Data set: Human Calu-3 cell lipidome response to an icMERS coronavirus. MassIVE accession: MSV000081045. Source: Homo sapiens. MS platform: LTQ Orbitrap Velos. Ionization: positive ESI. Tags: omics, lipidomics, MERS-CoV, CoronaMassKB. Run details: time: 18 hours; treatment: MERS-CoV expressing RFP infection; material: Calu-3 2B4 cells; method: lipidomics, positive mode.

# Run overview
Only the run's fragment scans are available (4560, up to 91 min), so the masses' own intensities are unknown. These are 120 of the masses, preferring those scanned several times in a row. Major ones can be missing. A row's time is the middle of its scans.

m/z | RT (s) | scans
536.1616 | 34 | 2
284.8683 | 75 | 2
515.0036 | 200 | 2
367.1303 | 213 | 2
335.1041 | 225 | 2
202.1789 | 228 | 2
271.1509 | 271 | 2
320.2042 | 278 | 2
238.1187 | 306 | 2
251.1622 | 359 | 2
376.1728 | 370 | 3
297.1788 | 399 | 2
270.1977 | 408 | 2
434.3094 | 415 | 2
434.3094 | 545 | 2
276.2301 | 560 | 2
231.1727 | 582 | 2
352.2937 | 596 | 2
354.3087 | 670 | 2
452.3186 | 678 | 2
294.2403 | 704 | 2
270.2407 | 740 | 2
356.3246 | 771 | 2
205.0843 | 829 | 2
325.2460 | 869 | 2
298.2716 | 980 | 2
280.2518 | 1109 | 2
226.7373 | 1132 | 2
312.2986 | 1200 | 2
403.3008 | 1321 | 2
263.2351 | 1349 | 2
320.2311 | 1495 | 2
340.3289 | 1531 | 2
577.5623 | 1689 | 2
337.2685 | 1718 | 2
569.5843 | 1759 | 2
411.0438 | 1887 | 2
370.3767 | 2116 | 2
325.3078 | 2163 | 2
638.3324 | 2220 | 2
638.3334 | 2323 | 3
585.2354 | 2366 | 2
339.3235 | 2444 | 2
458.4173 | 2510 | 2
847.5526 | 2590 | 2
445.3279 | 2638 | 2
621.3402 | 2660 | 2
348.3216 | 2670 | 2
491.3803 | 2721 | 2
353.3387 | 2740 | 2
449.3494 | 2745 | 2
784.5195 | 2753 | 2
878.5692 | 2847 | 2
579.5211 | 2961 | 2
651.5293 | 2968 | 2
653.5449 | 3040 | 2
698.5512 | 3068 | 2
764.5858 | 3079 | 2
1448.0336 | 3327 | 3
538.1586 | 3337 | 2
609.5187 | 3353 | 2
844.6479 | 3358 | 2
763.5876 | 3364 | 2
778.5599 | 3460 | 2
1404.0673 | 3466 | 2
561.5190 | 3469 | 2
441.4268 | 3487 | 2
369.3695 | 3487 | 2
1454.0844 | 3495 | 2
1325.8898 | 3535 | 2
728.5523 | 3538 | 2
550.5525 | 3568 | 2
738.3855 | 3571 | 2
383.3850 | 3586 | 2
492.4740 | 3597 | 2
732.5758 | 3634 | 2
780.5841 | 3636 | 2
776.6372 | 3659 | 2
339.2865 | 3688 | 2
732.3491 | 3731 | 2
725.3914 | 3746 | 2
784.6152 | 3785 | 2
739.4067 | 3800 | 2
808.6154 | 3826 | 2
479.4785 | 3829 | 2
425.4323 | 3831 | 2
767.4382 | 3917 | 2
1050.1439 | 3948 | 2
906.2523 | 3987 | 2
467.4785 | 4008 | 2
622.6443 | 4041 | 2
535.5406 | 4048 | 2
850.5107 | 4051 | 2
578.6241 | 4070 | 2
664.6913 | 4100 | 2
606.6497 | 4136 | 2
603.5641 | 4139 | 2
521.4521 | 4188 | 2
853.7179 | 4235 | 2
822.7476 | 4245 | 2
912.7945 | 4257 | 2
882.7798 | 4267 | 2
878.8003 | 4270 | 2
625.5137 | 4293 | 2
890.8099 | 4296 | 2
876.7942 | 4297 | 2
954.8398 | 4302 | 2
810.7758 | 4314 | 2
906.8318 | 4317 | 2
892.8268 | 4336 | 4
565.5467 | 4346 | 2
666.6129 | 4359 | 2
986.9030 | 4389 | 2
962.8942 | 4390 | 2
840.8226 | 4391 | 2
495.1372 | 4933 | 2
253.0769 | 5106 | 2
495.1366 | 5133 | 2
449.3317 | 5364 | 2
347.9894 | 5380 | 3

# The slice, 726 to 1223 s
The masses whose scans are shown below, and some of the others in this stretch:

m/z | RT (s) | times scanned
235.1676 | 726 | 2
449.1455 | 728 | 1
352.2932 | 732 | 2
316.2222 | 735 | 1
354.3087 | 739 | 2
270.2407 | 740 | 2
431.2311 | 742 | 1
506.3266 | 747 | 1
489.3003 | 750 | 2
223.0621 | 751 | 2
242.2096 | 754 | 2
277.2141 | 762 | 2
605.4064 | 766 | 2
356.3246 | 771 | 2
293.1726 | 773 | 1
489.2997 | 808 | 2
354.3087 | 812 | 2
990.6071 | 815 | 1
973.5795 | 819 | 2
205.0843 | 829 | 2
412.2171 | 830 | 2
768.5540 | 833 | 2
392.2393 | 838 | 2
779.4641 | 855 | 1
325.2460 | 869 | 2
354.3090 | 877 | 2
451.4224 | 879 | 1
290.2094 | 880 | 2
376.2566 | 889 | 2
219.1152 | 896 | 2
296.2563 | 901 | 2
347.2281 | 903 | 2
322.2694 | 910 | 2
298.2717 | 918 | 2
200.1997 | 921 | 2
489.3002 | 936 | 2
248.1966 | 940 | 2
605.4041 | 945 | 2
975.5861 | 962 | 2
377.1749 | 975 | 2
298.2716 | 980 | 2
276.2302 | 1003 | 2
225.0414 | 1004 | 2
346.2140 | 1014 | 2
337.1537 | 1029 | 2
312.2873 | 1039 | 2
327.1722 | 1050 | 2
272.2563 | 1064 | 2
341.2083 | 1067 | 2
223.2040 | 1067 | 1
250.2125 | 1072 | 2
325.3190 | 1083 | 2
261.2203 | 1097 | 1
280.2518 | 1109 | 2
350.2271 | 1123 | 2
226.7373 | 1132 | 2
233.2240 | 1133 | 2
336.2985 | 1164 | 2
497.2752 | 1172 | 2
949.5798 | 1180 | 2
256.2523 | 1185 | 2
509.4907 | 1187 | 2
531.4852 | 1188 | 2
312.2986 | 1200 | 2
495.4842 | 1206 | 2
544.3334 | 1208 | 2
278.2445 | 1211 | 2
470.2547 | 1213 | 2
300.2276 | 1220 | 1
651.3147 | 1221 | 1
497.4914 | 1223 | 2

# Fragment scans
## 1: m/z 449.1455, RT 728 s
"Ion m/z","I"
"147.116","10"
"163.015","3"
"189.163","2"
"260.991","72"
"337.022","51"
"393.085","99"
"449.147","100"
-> Precursor loses C4H8 to 393.085. Fragments with one fitting formula: 147.116 C11H15+. Candidate ion formulas, none certain: C19H31O8P2+, score 0.50; C24H27NaO5P+, score 0.13.

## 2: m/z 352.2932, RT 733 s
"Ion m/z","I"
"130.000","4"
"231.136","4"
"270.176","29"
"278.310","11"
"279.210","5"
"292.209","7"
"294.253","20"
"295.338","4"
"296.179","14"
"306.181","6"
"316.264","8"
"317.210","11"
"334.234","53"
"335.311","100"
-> Tentative composition C20H38N3O2+. This scan alone may not settle the call. Some main peaks are unassigned, so the spectrum may be mixed.

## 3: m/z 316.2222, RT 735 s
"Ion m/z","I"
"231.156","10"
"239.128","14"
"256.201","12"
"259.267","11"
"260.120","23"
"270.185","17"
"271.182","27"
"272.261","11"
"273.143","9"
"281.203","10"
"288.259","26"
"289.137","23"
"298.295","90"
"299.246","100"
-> Tentative composition C18H31NNaO2+. This ion alone may not settle the call. Some main peaks are unassigned, so the spectrum may be mixed.

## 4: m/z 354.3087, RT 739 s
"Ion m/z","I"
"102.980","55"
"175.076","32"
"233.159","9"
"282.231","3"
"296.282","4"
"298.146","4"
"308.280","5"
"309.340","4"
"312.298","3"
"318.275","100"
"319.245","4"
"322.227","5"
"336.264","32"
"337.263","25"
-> Likely siloxane background ion. This scan alone may not settle the call.

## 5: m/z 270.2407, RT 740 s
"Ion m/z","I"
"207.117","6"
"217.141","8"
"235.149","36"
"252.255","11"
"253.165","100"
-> Composition C16H32NO2+; not identified further. This scan alone may not settle the call. Some main peaks are unassigned, so the spectrum may be mixed.

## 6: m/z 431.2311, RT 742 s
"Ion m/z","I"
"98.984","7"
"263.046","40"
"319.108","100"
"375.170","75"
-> Precursor loses C4H8 to 375.170. Candidate ion formulas, none certain: C25H36O4P+, score 0.31.

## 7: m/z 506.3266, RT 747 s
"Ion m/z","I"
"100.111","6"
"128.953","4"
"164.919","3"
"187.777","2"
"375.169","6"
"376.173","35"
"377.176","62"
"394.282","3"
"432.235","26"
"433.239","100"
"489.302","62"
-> Tentative composition C29H47NO4P+. What was isolated is the M+2 isotope of that ion.

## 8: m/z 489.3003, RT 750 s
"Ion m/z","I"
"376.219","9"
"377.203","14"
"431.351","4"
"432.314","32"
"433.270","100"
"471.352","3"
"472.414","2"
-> Tentative composition C29H44O4P+. What was isolated is the M+2 isotope of that ion.

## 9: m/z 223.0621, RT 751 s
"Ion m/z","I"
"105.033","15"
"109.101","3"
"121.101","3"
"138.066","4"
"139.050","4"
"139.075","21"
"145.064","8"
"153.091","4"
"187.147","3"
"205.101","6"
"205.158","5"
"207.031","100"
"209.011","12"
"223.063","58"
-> Likely siloxane background ion.

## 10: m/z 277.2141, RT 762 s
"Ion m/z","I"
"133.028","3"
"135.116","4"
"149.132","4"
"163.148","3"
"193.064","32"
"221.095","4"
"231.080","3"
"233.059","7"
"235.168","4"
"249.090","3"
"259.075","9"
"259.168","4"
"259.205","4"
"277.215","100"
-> C18H29O2+; most likely C18H28O2 as [M+H]+. No structure assigned.

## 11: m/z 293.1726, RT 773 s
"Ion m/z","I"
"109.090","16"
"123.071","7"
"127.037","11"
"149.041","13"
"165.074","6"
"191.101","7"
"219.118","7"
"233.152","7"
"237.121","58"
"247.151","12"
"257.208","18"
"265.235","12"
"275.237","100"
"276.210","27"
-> Tentative composition C17H25O4+. This scan alone may not settle the call. Some main peaks are unassigned, so the spectrum may be mixed.

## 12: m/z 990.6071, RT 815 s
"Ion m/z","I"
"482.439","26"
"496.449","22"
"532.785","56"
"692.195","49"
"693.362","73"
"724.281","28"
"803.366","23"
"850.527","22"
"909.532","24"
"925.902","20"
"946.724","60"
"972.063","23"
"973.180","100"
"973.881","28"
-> Tentative composition C58H90NO8P2+. This ion alone may not settle the call. Some main peaks are unassigned, so the spectrum may be mixed.

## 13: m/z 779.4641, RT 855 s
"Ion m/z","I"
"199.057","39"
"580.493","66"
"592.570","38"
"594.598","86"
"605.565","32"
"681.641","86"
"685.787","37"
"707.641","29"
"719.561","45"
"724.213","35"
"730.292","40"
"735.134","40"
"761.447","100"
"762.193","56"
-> Tentative composition C44H68NaO10+. Some main peaks are unassigned, so the spectrum may be mixed.

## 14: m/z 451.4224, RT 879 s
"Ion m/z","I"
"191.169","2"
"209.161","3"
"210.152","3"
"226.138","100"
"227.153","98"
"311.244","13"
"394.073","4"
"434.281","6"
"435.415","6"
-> Composition C28H55N2O2+; not identified further. This scan alone may not settle the call. Some main peaks are unassigned, so the spectrum may be mixed.

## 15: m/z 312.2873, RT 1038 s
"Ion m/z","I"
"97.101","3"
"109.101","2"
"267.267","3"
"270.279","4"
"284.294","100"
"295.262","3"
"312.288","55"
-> C19H38NO2+; most likely C19H37NO2 as [M+H]+. No structure assigned.
Annotated peaks:
  m/z 284.294 C18H38NO+ (loss of CO)
  m/z 312.288 C19H38NO2+ precursor
Structure candidates for C19H37NO2 [M+H]+, most likely first:
  N-formyloctadecanamide, CCCCCCCCCCCCCCCCCC(=O)NC=O: 0.22
  other: 0.78

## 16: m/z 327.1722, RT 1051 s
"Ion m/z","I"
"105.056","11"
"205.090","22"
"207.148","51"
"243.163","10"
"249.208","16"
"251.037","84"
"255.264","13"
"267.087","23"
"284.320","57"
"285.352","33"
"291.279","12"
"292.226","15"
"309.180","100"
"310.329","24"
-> No confident match or formula.

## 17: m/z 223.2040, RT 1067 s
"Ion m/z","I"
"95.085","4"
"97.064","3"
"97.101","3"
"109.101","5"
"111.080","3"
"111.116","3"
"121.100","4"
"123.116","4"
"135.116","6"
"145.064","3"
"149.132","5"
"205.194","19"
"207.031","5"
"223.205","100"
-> C15H27O+; most likely C15H26O as [M+H]+. No structure assigned.
Annotated peaks:
  m/z 95.085 C7H11+
  m/z 97.064 C6H9O+
  m/z 97.101 C7H13+
  m/z 109.101 C8H13+
  m/z 111.080 C7H11O+
  m/z 111.116 C8H15+
  m/z 121.100 C9H13+
  m/z 123.116 C9H15+
  m/z 135.116 C10H15+ (loss of C5H12O)
  m/z 149.132 C11H17+ (loss of C4H10O)
  m/z 205.194 C15H25+ (loss of H2O)
  m/z 223.205 C15H27O+ precursor

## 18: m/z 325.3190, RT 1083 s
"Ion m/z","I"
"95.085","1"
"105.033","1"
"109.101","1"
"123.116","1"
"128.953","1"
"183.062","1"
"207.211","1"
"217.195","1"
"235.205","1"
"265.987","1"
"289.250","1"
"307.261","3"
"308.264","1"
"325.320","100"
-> Fragments with one fitting formula: 123.116 C9H15+, 109.101 C8H13+, 95.085 C7H11+.

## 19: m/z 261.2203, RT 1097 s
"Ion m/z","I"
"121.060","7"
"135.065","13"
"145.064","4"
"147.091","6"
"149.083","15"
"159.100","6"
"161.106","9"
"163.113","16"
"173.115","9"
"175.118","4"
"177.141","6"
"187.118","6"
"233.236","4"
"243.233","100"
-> Tentative composition C18H29O+. This scan alone may not settle the call. Some main peaks are unassigned, so the spectrum may be mixed.

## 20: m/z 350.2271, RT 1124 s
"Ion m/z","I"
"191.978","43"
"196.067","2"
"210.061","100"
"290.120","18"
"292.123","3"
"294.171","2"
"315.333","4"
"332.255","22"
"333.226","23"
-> Tentative composition C18H33NNaO4+. This scan alone may not settle the call. Some main peaks are unassigned, so the spectrum may be mixed.

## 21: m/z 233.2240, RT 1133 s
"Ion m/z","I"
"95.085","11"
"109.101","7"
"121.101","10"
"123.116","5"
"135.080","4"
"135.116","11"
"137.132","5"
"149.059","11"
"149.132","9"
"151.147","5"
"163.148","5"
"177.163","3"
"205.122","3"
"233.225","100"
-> Composition C17H29+; not identified further.
Annotated peaks:
  m/z 95.085 C7H11+
  m/z 109.101 C8H13+
  m/z 121.101 C9H13+
  m/z 123.116 C9H15+
  m/z 135.116 C10H15+ (loss of C7H14)
  m/z 137.132 C10H17+ (loss of C7H12)
  m/z 149.132 C11H17+ (loss of C6H12)
  m/z 151.147 C11H19+ (loss of C6H10)
  m/z 163.148 C12H19+ (loss of C5H10)
  m/z 177.163 C13H21+ (loss of C4H8)
  m/z 233.225 C17H29+ precursor
Structure candidates for C17H30O [M+H-H2O]+, most likely first:
  heptadeca-7,9,12-trien-6-ol, CCCCC=CCC=CC=CC(O)CCCCC: 0.15
  C=CCCCCCC(O)C=CC=CCCCCC (in silico): 0.03
  other: 0.82

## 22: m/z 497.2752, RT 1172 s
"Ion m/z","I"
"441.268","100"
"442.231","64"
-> Composition C28H43NaO4P+; not identified further. This ion alone may not settle the call. Some main peaks are unassigned, so the spectrum may be mixed.

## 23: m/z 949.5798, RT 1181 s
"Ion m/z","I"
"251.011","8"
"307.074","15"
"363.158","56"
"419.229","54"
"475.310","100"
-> Tentative composition C56H87O8P2+. This scan alone may not settle the call.
Annotated peaks:
  m/z 363.158 C23H23O4+
  m/z 419.229 C17H41O7P2+
Structure candidates for C28H43O4P [2M+H]+, most likely first:
  bis(2,4-ditert-butylphenyl) hydrogen phosphate, CC(C)(C)c1ccc(OP(=O)(O)Oc2ccc(C(C)(C)C)cc2C(C)(C)C)c(C(C)(C)C)c1: 0.29
  bis(2,6-ditert-butylphenyl) hydrogen phosphate, CC(C)(C)c1cccc(C(C)(C)C)c1OP(=O)(O)Oc1c(C(C)(C)C)cccc1C(C)(C)C: 0.03
  other: 0.68

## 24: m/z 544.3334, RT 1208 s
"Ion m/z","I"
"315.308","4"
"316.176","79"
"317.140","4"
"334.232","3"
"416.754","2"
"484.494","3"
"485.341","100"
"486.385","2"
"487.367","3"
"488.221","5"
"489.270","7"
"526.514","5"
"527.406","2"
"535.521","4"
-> Tentative composition C26H52NNaO7P+.

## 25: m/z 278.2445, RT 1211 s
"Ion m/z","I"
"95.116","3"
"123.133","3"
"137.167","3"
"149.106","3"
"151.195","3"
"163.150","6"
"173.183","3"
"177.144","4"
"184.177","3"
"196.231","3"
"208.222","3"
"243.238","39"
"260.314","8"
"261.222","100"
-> Tentative composition C18H32NO+. This scan alone may not settle the call.

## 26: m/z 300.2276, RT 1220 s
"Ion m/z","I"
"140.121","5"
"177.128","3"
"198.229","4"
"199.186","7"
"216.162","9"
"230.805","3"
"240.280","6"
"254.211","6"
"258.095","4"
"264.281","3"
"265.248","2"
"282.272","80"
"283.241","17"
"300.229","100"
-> Composition C18H31NNaO+; not identified further. This ion alone may not settle the call.

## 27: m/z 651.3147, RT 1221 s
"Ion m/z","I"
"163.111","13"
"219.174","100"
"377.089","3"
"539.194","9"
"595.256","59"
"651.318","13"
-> Precursor loses C4H8 to 595.256. Fragments with one fitting formula: 163.111 C11H15O+.

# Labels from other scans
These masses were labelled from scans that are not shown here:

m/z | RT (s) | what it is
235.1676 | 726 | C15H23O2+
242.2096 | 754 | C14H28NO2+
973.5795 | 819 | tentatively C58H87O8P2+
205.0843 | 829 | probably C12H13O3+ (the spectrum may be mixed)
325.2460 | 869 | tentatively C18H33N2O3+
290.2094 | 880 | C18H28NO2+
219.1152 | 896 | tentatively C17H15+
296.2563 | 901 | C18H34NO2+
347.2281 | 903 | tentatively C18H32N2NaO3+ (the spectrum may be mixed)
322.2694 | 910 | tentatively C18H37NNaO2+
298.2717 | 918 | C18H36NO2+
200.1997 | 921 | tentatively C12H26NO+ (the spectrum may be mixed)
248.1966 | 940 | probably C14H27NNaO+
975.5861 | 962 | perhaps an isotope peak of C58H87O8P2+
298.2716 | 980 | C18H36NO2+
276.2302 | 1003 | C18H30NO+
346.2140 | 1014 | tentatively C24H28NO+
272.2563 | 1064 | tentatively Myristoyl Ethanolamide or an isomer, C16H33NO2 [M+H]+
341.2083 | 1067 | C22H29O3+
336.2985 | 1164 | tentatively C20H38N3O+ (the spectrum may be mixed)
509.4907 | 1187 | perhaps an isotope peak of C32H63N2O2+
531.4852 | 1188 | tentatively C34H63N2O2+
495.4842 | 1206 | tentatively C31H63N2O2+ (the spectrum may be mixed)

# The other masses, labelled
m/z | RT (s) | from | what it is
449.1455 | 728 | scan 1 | unknown
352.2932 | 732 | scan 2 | tentatively C20H38N3O2+ (the spectrum may be mixed)
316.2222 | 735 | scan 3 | tentatively C18H31NNaO2+ (the spectrum may be mixed)
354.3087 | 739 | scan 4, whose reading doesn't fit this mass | unknown
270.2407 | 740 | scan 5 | probably C16H32NO2+ (the spectrum may be mixed)
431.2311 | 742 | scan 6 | unknown
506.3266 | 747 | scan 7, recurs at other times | perhaps an isotope peak of C29H47NO4P+ (perhaps background, or a peak's tail)
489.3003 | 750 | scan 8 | perhaps an isotope peak of C29H44O4P+
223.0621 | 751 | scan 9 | probably a siloxane background ion
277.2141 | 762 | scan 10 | probably C18H28O2 [M+H]+
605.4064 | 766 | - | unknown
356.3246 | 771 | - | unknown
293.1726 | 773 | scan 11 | tentatively C17H25O4+ (the spectrum may be mixed)
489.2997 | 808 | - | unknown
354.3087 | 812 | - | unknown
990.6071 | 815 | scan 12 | tentatively C58H90NO8P2+ (the spectrum may be mixed)
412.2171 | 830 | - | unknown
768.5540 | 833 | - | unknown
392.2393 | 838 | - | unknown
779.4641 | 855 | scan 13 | tentatively C44H68NaO10+ (the spectrum may be mixed)
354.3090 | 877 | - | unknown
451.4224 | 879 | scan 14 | probably C28H55N2O2+ (the spectrum may be mixed)
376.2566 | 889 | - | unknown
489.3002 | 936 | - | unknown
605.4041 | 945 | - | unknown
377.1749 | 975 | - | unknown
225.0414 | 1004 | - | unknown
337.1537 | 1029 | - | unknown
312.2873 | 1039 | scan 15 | probably C19H37NO2 [M+H]+
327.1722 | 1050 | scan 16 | unknown
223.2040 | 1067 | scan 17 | probably C15H26O [M+H]+
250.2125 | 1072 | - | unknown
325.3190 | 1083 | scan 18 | unknown
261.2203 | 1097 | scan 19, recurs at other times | tentatively C18H29O+ (the spectrum may be mixed) (perhaps background, or a peak's tail)
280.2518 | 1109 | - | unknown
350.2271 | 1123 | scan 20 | tentatively C18H33NNaO4+ (the spectrum may be mixed)
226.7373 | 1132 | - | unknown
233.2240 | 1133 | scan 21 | C17H29+
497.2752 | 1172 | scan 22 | probably C28H43NaO4P+ (the spectrum may be mixed)
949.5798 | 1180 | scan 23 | tentatively C56H87O8P2+
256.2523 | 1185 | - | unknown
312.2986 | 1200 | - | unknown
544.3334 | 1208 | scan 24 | tentatively C26H52NNaO7P+
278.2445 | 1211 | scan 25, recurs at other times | tentatively C18H32NO+ (perhaps background, or a peak's tail)
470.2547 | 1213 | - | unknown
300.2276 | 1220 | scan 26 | probably C18H31NNaO+
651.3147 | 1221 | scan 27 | unknown
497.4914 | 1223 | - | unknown